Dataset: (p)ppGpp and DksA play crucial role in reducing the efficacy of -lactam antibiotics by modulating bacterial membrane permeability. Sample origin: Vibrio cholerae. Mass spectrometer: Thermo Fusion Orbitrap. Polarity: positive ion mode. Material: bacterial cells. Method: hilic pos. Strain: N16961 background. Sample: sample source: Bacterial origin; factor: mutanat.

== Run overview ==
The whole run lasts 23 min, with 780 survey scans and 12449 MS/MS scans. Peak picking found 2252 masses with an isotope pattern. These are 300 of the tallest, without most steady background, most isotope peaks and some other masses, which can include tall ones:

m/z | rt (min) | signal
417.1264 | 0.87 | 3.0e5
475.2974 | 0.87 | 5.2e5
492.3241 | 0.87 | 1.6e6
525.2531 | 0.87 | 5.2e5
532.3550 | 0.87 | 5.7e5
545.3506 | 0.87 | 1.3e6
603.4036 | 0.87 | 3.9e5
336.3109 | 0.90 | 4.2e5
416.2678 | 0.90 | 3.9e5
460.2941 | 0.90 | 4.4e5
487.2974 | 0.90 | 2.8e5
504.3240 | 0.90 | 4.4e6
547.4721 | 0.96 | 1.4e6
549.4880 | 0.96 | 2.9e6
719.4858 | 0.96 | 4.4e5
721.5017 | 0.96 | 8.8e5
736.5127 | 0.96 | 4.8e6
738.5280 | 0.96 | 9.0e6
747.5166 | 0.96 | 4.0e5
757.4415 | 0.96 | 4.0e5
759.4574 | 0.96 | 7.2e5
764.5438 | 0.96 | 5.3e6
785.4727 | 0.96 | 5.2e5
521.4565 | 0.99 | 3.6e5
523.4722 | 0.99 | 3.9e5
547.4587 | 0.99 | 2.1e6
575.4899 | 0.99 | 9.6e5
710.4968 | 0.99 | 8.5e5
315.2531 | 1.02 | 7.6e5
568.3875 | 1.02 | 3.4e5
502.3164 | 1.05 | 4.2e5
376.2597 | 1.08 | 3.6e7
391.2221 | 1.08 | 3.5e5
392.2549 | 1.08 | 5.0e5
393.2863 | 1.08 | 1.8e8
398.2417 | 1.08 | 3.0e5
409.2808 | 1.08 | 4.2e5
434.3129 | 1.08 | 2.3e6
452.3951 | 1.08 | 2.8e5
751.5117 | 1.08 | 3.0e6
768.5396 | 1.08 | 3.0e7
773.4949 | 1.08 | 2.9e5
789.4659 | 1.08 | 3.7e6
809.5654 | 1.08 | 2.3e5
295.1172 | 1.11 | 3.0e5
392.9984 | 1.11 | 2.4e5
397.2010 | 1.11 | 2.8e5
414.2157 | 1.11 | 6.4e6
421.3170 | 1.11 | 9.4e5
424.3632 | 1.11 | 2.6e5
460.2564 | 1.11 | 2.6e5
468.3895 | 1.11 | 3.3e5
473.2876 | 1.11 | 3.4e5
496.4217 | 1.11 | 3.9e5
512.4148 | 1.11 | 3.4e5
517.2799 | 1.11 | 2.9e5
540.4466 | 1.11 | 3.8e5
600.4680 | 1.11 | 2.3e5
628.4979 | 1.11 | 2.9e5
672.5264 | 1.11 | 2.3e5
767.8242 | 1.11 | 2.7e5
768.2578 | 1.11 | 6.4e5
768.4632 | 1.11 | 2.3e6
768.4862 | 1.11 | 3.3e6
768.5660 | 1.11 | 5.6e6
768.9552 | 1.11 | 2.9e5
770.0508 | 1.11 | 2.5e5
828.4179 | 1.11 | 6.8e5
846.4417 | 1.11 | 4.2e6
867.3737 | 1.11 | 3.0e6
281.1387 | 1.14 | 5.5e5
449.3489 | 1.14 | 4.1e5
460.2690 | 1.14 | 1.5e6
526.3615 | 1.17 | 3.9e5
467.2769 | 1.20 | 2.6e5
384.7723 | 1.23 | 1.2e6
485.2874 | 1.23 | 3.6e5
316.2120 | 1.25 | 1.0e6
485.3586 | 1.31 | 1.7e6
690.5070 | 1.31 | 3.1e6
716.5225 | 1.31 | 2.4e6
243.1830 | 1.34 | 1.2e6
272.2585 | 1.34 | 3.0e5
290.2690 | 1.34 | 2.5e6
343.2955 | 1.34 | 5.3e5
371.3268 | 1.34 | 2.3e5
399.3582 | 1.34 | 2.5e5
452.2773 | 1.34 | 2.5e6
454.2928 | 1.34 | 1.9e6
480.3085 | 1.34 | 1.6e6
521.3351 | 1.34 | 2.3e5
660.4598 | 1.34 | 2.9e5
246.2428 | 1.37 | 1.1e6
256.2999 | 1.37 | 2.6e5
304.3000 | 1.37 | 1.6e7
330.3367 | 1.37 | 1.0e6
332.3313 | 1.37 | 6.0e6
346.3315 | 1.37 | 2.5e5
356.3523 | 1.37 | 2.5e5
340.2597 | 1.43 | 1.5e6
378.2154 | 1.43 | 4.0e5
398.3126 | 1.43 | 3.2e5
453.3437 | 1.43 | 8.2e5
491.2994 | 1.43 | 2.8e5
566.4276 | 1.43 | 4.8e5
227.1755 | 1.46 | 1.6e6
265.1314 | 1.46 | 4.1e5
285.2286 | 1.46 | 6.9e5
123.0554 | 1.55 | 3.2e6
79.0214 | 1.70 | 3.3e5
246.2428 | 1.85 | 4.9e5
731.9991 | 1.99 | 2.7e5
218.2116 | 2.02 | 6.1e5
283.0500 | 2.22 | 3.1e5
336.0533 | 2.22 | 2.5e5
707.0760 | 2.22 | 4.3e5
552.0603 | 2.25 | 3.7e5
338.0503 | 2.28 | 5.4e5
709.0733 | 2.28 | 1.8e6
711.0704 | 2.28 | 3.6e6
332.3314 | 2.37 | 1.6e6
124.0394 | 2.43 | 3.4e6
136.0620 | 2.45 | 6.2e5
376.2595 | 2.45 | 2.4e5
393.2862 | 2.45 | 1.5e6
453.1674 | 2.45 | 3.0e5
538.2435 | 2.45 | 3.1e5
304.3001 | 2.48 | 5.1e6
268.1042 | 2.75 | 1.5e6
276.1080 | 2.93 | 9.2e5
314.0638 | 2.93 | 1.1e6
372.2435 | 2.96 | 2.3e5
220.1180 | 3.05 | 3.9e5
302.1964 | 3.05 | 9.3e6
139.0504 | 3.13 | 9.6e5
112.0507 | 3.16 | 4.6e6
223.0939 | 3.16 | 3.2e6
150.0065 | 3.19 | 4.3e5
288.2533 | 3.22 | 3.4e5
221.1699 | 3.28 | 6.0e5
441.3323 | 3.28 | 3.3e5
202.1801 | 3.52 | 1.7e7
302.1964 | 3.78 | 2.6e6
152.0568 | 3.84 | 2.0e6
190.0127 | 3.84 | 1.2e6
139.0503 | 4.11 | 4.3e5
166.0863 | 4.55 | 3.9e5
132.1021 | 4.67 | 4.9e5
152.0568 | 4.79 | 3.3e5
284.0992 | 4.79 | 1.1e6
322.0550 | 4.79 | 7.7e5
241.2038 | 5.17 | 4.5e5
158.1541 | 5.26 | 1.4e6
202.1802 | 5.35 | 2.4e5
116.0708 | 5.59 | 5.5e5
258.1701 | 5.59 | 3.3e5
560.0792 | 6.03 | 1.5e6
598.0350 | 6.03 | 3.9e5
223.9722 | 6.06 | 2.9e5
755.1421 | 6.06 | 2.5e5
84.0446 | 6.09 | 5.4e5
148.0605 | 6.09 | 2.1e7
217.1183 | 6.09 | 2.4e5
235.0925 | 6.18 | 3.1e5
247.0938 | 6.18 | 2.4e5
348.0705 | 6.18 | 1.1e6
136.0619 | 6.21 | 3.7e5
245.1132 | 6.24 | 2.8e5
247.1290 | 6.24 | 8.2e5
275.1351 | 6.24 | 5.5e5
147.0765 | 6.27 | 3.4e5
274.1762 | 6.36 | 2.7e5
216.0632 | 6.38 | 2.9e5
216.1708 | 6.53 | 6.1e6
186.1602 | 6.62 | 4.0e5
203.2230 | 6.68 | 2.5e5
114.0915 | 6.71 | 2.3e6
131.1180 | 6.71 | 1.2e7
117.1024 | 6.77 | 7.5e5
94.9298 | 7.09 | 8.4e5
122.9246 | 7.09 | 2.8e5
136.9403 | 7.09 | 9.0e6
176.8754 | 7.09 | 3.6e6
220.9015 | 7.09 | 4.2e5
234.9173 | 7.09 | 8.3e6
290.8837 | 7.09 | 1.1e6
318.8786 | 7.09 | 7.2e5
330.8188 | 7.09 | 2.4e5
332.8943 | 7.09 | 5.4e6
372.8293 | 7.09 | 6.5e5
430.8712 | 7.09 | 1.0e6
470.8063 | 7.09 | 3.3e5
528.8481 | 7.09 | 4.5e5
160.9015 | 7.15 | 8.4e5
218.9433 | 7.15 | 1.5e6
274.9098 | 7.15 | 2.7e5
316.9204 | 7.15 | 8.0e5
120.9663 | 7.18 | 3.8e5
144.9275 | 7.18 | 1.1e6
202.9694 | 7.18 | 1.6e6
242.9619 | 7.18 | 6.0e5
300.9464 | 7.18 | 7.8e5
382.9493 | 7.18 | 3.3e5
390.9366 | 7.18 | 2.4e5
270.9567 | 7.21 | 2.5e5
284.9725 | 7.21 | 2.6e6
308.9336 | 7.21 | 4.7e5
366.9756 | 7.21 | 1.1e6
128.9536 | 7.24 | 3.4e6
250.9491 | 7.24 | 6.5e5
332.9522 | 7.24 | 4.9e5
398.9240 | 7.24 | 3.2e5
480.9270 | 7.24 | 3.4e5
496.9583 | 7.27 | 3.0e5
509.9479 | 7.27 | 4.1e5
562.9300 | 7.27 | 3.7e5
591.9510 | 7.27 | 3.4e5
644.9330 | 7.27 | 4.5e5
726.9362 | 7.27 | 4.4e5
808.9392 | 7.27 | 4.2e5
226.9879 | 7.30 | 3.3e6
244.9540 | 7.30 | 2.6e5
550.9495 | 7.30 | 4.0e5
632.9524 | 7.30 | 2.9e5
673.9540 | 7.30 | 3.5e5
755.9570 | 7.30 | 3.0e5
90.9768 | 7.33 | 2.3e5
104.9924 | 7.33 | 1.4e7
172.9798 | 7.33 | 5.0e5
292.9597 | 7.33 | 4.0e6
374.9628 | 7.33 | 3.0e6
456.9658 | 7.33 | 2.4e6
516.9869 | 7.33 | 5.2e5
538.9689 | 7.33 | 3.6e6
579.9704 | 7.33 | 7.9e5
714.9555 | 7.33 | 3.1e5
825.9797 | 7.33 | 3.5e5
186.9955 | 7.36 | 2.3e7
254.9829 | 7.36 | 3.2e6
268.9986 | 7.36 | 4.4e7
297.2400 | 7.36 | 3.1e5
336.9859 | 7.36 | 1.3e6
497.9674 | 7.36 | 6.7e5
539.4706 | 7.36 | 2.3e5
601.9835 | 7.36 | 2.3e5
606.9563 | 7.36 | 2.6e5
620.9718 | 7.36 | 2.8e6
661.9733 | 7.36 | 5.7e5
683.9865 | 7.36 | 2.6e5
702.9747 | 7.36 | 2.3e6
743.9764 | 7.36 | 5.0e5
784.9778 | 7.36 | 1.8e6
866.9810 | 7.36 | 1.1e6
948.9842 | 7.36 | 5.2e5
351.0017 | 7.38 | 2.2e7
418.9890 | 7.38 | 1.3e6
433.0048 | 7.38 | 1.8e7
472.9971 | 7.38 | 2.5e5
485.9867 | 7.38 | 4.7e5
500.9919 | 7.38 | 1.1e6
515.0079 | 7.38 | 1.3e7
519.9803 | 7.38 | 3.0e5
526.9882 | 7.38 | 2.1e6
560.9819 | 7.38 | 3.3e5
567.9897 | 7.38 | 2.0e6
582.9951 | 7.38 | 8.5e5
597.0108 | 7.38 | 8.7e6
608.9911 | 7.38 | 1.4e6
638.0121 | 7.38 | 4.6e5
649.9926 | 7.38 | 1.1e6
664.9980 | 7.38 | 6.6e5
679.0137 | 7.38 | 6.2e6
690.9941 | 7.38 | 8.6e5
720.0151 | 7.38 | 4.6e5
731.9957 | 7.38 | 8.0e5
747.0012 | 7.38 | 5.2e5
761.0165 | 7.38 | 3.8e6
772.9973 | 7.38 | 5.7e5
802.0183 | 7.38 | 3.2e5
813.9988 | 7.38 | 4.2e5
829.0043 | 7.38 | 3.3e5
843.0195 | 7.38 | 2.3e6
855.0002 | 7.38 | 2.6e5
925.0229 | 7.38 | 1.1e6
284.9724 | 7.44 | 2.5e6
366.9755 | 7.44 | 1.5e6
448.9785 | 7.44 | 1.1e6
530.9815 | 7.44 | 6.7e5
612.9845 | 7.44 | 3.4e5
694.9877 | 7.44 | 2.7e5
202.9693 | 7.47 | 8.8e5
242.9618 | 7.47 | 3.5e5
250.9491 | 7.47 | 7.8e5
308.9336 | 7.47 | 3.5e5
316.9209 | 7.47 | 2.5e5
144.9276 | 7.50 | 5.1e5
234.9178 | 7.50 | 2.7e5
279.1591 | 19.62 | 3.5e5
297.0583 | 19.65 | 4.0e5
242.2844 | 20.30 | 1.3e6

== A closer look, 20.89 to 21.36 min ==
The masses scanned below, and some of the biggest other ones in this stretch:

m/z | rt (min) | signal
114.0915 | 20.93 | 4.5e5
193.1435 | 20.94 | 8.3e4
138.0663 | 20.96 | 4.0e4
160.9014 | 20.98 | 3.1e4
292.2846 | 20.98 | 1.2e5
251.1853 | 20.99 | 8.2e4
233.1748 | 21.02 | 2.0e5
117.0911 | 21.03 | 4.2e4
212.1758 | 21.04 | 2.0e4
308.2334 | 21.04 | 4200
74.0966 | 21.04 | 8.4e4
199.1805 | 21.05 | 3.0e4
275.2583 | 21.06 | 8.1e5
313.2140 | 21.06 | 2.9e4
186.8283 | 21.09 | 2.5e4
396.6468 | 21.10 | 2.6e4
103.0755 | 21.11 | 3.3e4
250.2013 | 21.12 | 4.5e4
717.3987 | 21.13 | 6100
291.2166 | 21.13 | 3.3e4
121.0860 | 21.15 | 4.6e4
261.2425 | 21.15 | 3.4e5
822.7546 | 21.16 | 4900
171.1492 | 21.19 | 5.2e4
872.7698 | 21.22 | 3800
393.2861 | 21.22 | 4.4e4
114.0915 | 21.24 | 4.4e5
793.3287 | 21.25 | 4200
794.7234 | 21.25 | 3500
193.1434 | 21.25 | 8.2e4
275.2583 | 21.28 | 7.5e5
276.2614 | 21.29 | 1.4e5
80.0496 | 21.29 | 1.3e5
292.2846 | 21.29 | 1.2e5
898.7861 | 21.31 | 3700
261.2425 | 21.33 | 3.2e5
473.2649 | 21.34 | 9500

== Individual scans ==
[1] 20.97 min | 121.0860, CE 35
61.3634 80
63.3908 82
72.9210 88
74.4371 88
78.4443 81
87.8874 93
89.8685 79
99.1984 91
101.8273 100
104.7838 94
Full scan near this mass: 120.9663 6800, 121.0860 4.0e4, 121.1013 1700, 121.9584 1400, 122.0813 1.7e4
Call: Ion C5H13O3+, likely [M+H]+ of C5H12O3; structure open. Some main peaks are unassigned, so the spectrum may be mixed.

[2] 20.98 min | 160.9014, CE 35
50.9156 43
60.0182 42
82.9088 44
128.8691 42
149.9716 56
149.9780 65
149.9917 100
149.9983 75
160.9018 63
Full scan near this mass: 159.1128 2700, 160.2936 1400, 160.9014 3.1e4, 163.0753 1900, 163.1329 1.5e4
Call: Likely inorganic or metal-containing ion. A better scan would help confirm this.

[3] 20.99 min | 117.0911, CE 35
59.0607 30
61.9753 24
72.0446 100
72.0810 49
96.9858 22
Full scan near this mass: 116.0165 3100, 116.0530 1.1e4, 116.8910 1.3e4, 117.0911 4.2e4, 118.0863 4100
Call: The ion is C6H13O2+. Some main peaks are unassigned, so the spectrum may be mixed.

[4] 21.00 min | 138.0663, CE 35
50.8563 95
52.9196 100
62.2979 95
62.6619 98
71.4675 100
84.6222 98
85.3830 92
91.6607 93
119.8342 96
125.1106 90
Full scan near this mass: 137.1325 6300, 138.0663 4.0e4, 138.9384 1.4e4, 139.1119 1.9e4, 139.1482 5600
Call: Best ion formula, uncertain: C6H8N3O+. Some main peaks are unassigned, so the spectrum may be mixed.

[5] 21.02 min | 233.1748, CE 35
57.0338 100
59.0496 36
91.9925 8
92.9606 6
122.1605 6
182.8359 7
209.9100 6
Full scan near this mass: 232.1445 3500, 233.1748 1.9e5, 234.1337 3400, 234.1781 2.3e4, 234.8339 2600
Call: The ion is C12H25O4+.
Peak formulas, by exact mass:
- 57.0338 C3H5O+
- 59.0496 C3H7O+
Candidates, with the chance of each:
- 5% CC=COCC(C)OCC(C)OCC(C)O as [M+H]+
- 5% Tetrapropylene glycol, CC(O)COC(C)COC(C)COC(C)CO as [M+H-H2O]+
- 5% CC=COC(C)COCC(C)OCC(C)O as [M+H]+ (in silico)
- 4% 3-[3-(3-prop-2-enoxypropoxy)propoxy]propan-1-ol, C=CCOCCCOCCCOCCCO as [M+H]+
- 81% something else

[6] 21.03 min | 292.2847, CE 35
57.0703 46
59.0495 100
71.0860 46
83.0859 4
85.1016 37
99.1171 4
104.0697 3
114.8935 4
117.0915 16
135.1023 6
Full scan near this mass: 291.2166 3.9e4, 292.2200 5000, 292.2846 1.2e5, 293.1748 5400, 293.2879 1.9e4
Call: Ion C16H38NO3+, likely [M+NH4]+ of C16H34O3; structure open.
Peak formulas, by exact mass:
- 57.0703 C4H9+
- 59.0495 C3H7O+
- 71.0860 C5H11+
- 83.0859 C6H11+
- 85.1016 C6H13+
- 117.0915 C6H13O2+
- 135.1023 C6H15O3+

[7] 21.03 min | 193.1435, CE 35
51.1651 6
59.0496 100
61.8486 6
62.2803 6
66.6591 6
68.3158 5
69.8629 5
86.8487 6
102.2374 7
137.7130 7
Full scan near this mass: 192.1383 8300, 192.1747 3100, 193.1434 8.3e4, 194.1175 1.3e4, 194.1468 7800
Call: Ion C9H21O4+, likely [M+H]+ of C9H20O4; structure open. Likely class: Organooxygen compounds. A better scan would help confirm this.
Peak formulas, by exact mass:
- 59.0496 C3H7O+
Candidates for C9H20O4 [M+H]+, with the chance of each:
- 19% 2-[2-(2-hydroxypropoxy)propoxy]propan-1-ol, CC(O)COC(C)COC(C)CO
- 11% 3-[3-(3-hydroxypropoxy)propoxy]propan-1-ol, OCCCOCCCOCCCO
- 5% 1-[2-(2-hydroxypropoxy)propoxy]propan-2-ol, CC(O)COCC(C)OCC(C)O
- 65% something else

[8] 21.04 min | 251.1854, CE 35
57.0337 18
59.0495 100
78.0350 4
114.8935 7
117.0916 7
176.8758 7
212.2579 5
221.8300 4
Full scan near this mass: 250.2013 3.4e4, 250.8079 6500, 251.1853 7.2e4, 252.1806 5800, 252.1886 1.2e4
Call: [M+H]+ of C12H26O5; best candidate, uncertain: Tetrapropylene glycol, CC(O)COC(C)COC(C)COC(C)CO. Likely class: Organooxygen compounds.
Peak formulas, by exact mass:
- 57.0337 C3H5O+
- 59.0495 C3H7O+
- 117.0916 C6H13O2+
Candidates for C12H26O5 [M+H]+, with the chance of each:
- 53% Tetrapropylene glycol, CC(O)COC(C)COC(C)COC(C)CO
- 6% CC(O)COC(C)COCC(C)OCC(C)O
- 5% 1-[2-[2-(2-hydroxypropoxy)propoxy]propoxy]propan-2-ol, CC(O)COCC(C)OCC(C)OCC(C)O
- 5% CC(O)COCC(C)OC(C)COCC(C)O
- 5% 3-[3-[3-(3-hydroxypropoxy)propoxy]propoxy]propan-1-ol, OCCCOCCCOCCCOCCCO
- 26% something else

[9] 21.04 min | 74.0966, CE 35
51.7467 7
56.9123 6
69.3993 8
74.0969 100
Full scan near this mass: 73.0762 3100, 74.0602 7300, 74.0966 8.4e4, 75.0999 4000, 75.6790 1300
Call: Best ion formula, uncertain: C4H12N+. A better scan would help confirm this.

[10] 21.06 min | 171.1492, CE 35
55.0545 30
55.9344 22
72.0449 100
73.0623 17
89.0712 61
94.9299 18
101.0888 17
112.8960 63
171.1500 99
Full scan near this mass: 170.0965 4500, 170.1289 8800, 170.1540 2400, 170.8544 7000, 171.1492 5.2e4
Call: [M+H]+ of C9H18N2O; best candidate, uncertain: 3-Cyclohexyl-1,1-dimethylurea, CN(C)C(=O)NC1CCCCC1.
Peak formulas, by exact mass:
- 55.0545 C4H7+
- 72.0449 C3H6NO+ (loss of C6H13N)
- 89.0712 C3H9N2O+ (loss of C6H10)
- 171.1500 C9H19N2O+ precursor
Candidates for C9H18N2O [M+H]+, with the chance of each:
- 59% 3-Cyclohexyl-1,1-dimethylurea, CN(C)C(=O)NC1CCCCC1
- 5% N,N,4,4,6-pentamethyl-5,6-dihydro-1,3-oxazin-2-amine, CC1CC(C)(C)N=C(N(C)C)O1
- 36% something else

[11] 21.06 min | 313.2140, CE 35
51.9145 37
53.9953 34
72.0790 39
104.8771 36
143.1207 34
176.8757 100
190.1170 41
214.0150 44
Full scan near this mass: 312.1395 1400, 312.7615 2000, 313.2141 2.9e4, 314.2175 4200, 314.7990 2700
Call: The ion is C16H34KO3+. Another ion of the same compound would help confirm this. Some main peaks are unassigned, so the spectrum may be mixed.

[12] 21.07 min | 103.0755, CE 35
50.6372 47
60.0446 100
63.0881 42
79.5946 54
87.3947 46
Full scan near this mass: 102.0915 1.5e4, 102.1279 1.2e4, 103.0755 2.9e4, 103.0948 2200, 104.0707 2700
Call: The ion is C5H11O2+. A better scan would help confirm this. Some main peaks are unassigned, so the spectrum may be mixed.

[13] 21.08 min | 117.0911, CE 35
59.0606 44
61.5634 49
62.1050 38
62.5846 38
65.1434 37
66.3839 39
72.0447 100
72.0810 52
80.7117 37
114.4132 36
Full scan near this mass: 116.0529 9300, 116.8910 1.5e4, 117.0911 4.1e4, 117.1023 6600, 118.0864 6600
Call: Best ion formula, uncertain: C6H13O2+. Some main peaks are unassigned, so the spectrum may be mixed.

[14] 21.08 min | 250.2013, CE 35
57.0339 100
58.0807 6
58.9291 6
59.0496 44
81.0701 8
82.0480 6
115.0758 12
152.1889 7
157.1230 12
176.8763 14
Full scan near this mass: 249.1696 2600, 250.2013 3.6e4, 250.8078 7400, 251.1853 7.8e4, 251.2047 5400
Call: Best ion formula, uncertain: C12H28NO4+.
Peak formulas, by exact mass:
- 57.0339 C3H5O+
- 59.0496 C3H7O+
- 81.0701 C6H9+
- 115.0758 C6H11O2+
- 157.1230 C9H17O2+
Candidates for C12H24O4 [M+NH4]+, with the chance of each:
- 31% C=CCOCC(C)OCC(C)OCC(C)O
- 5% 2-[2-(2-prop-2-enoxypropoxy)propoxy]propan-1-ol, C=CCOC(C)COC(C)COC(C)CO
- 64% something else

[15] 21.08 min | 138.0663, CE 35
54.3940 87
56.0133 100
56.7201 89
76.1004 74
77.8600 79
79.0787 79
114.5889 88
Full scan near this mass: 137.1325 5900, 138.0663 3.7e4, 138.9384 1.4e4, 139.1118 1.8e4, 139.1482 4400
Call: Ion C6H8N3O+, likely [M+H]+ of C6H7N3O; structure open. Some main peaks are unassigned, so the spectrum may be mixed.

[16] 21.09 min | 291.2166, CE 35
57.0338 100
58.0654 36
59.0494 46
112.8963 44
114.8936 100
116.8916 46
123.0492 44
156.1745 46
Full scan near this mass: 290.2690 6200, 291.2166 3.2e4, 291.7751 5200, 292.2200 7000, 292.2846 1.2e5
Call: Best ion formula, uncertain: C15H31O5+. A better scan would help confirm this. Some main peaks are unassigned, so the spectrum may be mixed.

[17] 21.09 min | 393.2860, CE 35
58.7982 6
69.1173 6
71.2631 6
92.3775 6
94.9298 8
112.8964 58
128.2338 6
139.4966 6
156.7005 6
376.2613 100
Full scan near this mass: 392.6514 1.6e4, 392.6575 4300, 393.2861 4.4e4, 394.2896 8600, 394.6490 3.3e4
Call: Best ion formula, uncertain: C21H37N4O3+. A better scan would help confirm this.
Peak formulas, by exact mass:
- 376.2613 C21H34N3O3+ (loss of NH3)

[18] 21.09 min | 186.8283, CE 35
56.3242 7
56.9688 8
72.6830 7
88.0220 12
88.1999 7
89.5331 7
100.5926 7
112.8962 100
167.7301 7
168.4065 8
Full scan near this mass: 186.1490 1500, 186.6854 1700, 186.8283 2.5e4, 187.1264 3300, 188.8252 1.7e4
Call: Likely inorganic or metal-containing ion. A better scan would help confirm this.

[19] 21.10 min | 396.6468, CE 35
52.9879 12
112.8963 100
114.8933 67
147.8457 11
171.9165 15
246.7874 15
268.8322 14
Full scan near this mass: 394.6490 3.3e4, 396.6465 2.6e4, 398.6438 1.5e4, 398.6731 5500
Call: Likely inorganic or metal-containing ion. A better scan would help confirm this.

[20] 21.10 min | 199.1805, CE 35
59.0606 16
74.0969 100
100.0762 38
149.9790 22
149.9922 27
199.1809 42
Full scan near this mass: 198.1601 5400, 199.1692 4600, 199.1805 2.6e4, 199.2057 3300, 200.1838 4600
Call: Ion C11H23N2O+, likely [M+H]+ of C11H22N2O; structure open. Likely class: Organic carbonic acids and derivatives.
Peak formulas, by exact mass:
- 59.0606 C2H7N2+
- 74.0969 C4H12N+
- 100.0762 C5H10NO+ (loss of C6H13N)
- 199.1809 C11H23N2O+ precursor
Candidates for C11H22N2O [M+H]+, with the chance of each:
- 42% 3-cyclohexyl-1,1-diethylurea, CCN(CC)C(=O)NC1CCCCC1
- 58% something else

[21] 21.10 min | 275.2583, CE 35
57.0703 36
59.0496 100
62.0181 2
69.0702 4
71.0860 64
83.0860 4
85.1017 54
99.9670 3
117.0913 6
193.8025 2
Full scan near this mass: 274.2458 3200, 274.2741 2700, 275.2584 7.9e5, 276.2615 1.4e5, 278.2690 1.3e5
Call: Ion C16H35O3+, likely [M+H]+ of C16H34O3; structure open.
Peak formulas, by exact mass:
- 57.0703 C4H9+
- 59.0496 C3H7O+
- 69.0702 C5H9+
- 71.0860 C5H11+
- 83.0860 C6H11+
- 85.1017 C6H13+
- 117.0913 C6H13O2+
Candidates for C16H34O3 [M+H]+, with the chance of each:
- 11% 1-(1-decoxypropan-2-yloxy)propan-2-ol, CCCCCCCCCCOCC(C)OCC(C)O
- 8% CC(C)CCCC(C)CCOCC(C)OCC(C)O (in silico)
- 81% something else

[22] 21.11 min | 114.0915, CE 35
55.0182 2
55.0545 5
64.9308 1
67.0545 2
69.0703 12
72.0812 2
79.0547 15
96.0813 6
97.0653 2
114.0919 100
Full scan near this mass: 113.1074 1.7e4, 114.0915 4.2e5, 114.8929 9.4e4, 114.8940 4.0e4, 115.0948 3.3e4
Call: The ion is C6H12NO+.
Peak formulas, by exact mass:
- 55.0182 C3H3O+ (loss of C3H9N)
- 55.0545 C4H7+ (loss of C2H5NO)
- 67.0545 C5H7+ (loss of CH5NO)
- 69.0703 C5H9+ (loss of CH3NO)
- 72.0812 C4H10N+ (loss of C2H2O)
- 79.0547 C6H7+ (loss of H2O + NH3)
- 96.0813 C6H10N+ (loss of H2O)
- 97.0653 C6H9O+ (loss of NH3)
- 114.0919 C6H12NO+ precursor

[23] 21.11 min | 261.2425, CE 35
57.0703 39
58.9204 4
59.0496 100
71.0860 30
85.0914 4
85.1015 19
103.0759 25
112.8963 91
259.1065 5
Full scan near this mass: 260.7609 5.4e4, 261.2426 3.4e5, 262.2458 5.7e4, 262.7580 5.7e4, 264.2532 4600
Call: Ion C15H33O3+, likely [M+H]+ of C15H32O3; structure open. Likely class: Organooxygen compounds.
Peak formulas, by exact mass:
- 57.0703 C4H9+
- 59.0496 C3H7O+
- 71.0860 C5H11+
- 85.1015 C6H13+
- 103.0759 C5H11O2+
Candidates for C15H32O3 [M+H]+, with the chance of each:
- 45% 1-[2-(2-methoxyethoxy)ethoxy]decane, CCCCCCCCCCOCCOCCOC
- 55% something else

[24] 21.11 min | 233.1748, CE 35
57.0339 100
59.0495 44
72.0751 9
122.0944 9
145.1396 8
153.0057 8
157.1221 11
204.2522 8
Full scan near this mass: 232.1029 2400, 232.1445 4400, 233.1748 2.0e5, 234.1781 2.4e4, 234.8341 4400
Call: The ion is C12H25O4+. A better scan would help confirm this.
Peak formulas, by exact mass:
- 57.0339 C3H5O+
- 59.0495 C3H7O+

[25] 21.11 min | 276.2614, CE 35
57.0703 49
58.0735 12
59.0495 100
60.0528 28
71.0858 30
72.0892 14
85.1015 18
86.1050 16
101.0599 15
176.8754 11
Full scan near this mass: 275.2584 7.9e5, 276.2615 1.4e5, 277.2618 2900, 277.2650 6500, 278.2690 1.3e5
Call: Ion C16H35O3+, likely [M+H]+ of C16H34O3; structure open. The selected precursor is its M+1 isotope peak.

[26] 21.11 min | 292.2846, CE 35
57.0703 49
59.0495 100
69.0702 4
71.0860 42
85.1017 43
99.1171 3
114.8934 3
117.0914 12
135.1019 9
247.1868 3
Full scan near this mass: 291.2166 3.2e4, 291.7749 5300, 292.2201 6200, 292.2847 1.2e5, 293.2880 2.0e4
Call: Ion C16H38NO3+, likely [M+NH4]+ of C16H34O3; structure open.
Peak formulas, by exact mass:
- 57.0703 C4H9+
- 59.0495 C3H7O+
- 71.0860 C5H11+
- 85.1017 C6H13+
- 117.0914 C6H13O2+
- 135.1019 C6H15O3+

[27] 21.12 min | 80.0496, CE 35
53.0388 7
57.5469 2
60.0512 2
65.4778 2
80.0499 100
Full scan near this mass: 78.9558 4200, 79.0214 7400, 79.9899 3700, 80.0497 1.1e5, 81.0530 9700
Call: The ion is C5H6N+.
Peak formulas, by exact mass:
- 53.0388 C4H5+ (loss of HCN)
- 80.0499 C5H6N+ precursor

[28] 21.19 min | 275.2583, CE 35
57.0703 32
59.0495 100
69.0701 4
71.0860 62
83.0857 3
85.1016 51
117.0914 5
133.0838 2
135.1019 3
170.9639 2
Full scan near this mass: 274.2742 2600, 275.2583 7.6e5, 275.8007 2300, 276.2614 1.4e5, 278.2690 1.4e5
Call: Ion C16H35O3+, likely [M+H]+ of C16H34O3; structure open.
Peak formulas, by exact mass:
- 57.0703 C4H9+
- 59.0495 C3H7O+
- 71.0860 C5H11+
- 85.1016 C6H13+
- 117.0914 C6H13O2+
Candidates for C16H34O3 [M+H]+, with the chance of each:
- 11% 1-(1-decoxypropan-2-yloxy)propan-2-ol, CCCCCCCCCCOCC(C)OCC(C)O
- 8% CC(C)CCCC(C)CCOCC(C)OCC(C)O (in silico)
- 81% something else

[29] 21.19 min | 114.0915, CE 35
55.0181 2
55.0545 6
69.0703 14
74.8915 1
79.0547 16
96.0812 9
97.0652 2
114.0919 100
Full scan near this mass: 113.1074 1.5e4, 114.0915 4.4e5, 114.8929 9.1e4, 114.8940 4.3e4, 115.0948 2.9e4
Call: The ion is C6H12NO+.
Peak formulas, by exact mass:
- 55.0181 C3H3O+ (loss of C3H9N)
- 55.0545 C4H7+ (loss of C2H5NO)
- 69.0703 C5H9+ (loss of CH3NO)
- 79.0547 C6H7+ (loss of H2O + NH3)
- 96.0812 C6H10N+ (loss of H2O)
- 97.0652 C6H9O+ (loss of NH3)
- 114.0919 C6H12NO+ precursor

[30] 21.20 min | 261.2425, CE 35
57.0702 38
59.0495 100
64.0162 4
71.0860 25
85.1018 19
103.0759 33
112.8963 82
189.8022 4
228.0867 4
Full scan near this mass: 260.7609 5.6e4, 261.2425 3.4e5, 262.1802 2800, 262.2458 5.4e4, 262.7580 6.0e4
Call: Ion C15H33O3+, likely [M+H]+ of C15H32O3; structure open. Likely class: Organooxygen compounds.
Peak formulas, by exact mass:
- 57.0702 C4H9+
- 59.0495 C3H7O+
- 71.0860 C5H11+
- 85.1018 C6H13+
- 103.0759 C5H11O2+
Candidates for C15H32O3 [M+H]+, with the chance of each:
- 45% 1-[2-(2-methoxyethoxy)ethoxy]decane, CCCCCCCCCCOCCOCCOC
- 55% something else

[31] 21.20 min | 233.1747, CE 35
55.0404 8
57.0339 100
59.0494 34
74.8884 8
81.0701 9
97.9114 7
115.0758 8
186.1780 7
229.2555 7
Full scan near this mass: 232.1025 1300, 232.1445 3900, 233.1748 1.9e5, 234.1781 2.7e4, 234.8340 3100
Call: The ion is C12H25O4+.
Peak formulas, by exact mass:
- 57.0339 C3H5O+
- 59.0494 C3H7O+
- 81.0701 C6H9+
- 115.0758 C6H11O2+
Candidates, with the chance of each:
- 5% C=CCOCC(C)OCC(C)OCC(C)O as [M+H]+
- 5% Tetrapropylene glycol, CC(O)COC(C)COC(C)COC(C)CO as [M+H-H2O]+
- 90% something else

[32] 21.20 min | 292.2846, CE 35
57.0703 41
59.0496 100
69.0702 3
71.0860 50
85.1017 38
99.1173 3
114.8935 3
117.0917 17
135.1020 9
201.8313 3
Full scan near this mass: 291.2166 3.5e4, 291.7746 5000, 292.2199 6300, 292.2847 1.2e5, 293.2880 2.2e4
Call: Ion C16H38NO3+, likely [M+NH4]+ of C16H34O3; structure open.
Peak formulas, by exact mass:
- 57.0703 C4H9+
- 59.0496 C3H7O+
- 71.0860 C5H11+
- 85.1017 C6H13+
- 117.0917 C6H13O2+
- 135.1020 C6H15O3+

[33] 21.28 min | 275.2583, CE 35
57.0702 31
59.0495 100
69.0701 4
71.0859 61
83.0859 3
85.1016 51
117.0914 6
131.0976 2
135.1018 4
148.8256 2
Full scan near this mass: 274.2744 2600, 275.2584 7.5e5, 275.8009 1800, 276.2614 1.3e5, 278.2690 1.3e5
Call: Ion C16H35O3+, likely [M+H]+ of C16H34O3; structure open.
Peak formulas, by exact mass:
- 57.0702 C4H9+
- 59.0495 C3H7O+
- 71.0859 C5H11+
- 85.1016 C6H13+
- 117.0914 C6H13O2+
Candidates for C16H34O3 [M+H]+, with the chance of each:
- 11% 1-(1-decoxypropan-2-yloxy)propan-2-ol, CCCCCCCCCCOCC(C)OCC(C)O
- 8% CC(C)CCCC(C)CCOCC(C)OCC(C)O (in silico)
- 81% something else

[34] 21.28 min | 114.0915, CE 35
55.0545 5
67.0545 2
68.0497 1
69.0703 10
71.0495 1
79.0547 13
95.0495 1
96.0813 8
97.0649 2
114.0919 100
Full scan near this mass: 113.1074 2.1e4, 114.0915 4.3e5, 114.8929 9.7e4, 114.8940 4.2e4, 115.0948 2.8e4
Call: The ion is C6H12NO+.
Peak formulas, by exact mass:
- 55.0545 C4H7+ (loss of C2H5NO)
- 67.0545 C5H7+ (loss of CH5NO)
- 68.0497 C4H6N+ (loss of C2H6O)
- 69.0703 C5H9+ (loss of CH3NO)
- 71.0495 C4H7O+ (loss of C2H5N)
- 79.0547 C6H7+ (loss of H2O + NH3)
- 96.0813 C6H10N+ (loss of H2O)
- 97.0649 C6H9O+ (loss of NH3)
- 114.0919 C6H12NO+ precursor

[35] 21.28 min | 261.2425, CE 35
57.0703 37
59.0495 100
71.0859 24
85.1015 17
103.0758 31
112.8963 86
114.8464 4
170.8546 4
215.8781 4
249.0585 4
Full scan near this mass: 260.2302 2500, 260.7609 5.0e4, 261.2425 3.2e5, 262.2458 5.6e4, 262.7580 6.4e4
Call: Ion C15H33O3+, likely [M+H]+ of C15H32O3; structure open. Likely class: Organooxygen compounds.
Peak formulas, by exact mass:
- 57.0703 C4H9+
- 59.0495 C3H7O+
- 71.0859 C5H11+
- 85.1015 C6H13+
- 103.0758 C5H11O2+
Candidates for C15H32O3 [M+H]+, with the chance of each:
- 45% 1-[2-(2-methoxyethoxy)ethoxy]decane, CCCCCCCCCCOCCOCCOC
- 55% something else

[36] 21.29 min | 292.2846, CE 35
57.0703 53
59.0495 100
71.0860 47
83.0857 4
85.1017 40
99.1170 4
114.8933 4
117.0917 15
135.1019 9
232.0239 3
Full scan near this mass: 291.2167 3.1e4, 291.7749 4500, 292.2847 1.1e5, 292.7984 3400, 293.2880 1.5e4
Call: Ion C16H38NO3+, likely [M+NH4]+ of C16H34O3; structure open.
Peak formulas, by exact mass:
- 57.0703 C4H9+
- 59.0495 C3H7O+
- 71.0860 C5H11+
- 85.1017 C6H13+
- 117.0917 C6H13O2+
- 135.1019 C6H15O3+

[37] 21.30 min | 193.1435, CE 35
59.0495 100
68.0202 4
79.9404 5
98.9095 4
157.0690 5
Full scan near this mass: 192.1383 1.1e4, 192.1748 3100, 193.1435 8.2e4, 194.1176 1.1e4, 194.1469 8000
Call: The ion is C9H21O4+.
Peak formulas, by exact mass:
- 59.0495 C3H7O+

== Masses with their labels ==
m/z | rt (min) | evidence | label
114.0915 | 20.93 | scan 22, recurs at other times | C6H12NO+ (perhaps background, or a peak's tail)
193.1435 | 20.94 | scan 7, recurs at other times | probably C9H20O4 [M+H]+ (perhaps background, or a peak's tail)
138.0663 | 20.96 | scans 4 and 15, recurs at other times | probably C6H7N3O [M+H]+ (the spectrum may be mixed) (perhaps background, or a peak's tail)
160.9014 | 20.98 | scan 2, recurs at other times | probably an inorganic or metal-containing ion (perhaps background, or a peak's tail)
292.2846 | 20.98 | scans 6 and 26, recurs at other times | probably C16H34O3 [M+NH4]+ (perhaps background, or a peak's tail)
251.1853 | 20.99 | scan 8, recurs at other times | tentatively Tetrapropylene glycol, C12H26O5 [M+H]+, usually a lab contaminant (perhaps background, or a peak's tail)
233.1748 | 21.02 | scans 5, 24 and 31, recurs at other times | C12H25O4+ (perhaps background, or a peak's tail)
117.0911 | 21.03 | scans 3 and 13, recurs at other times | probably C6H13O2+ (the spectrum may be mixed) (perhaps background, or a peak's tail)
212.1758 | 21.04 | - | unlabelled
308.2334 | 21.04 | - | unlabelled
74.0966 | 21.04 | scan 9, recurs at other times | tentatively C4H12N+ (perhaps background, or a peak's tail)
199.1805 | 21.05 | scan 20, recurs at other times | probably C11H22N2O [M+H]+ (perhaps background, or a peak's tail)
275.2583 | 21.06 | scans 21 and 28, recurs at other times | probably C16H34O3 [M+H]+ (perhaps background, or a peak's tail)
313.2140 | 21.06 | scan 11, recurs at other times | probably C16H34KO3+ (the spectrum may be mixed) (perhaps background, or a peak's tail)
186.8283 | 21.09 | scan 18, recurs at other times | probably an inorganic or metal-containing ion (perhaps background, or a peak's tail)
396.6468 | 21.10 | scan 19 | probably an inorganic or metal-containing ion
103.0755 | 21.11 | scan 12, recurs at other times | probably C5H11O2+ (the spectrum may be mixed) (perhaps background, or a peak's tail)
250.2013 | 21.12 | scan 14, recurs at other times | tentatively C12H28NO4+ (perhaps background, or a peak's tail)
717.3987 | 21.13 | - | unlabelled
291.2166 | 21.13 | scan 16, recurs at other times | tentatively C15H31O5+ (the spectrum may be mixed) (perhaps background, or a peak's tail)
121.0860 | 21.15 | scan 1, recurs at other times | probably C5H12O3 [M+H]+ (the spectrum may be mixed) (perhaps background, or a peak's tail)
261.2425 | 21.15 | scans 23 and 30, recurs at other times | probably C15H32O3 [M+H]+ (perhaps background, or a peak's tail)
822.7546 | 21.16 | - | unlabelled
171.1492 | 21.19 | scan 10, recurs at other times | tentatively 3-Cyclohexyl-1,1-dimethylurea, C9H18N2O [M+H]+ (perhaps background, or a peak's tail)
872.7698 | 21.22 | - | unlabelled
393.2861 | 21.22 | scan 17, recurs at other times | tentatively C21H37N4O3+ (perhaps background, or a peak's tail)
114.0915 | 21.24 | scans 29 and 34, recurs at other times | C6H12NO+ (perhaps background, or a peak's tail)
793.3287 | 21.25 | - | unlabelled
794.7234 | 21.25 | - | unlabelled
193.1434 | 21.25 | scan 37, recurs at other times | C9H21O4+ (perhaps background, or a peak's tail)
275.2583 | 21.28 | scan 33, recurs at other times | probably C16H34O3 [M+H]+ (perhaps background, or a peak's tail)
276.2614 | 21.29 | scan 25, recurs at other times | perhaps an isotope peak of C16H35O3+ (perhaps background, or a peak's tail)
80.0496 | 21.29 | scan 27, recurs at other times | C5H6N+ (perhaps background, or a peak's tail)
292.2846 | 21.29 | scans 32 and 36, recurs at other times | probably C16H34O3 [M+NH4]+ (perhaps background, or a peak's tail)
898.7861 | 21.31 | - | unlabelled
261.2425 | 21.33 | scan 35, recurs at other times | probably C15H32O3 [M+H]+ (perhaps background, or a peak's tail)
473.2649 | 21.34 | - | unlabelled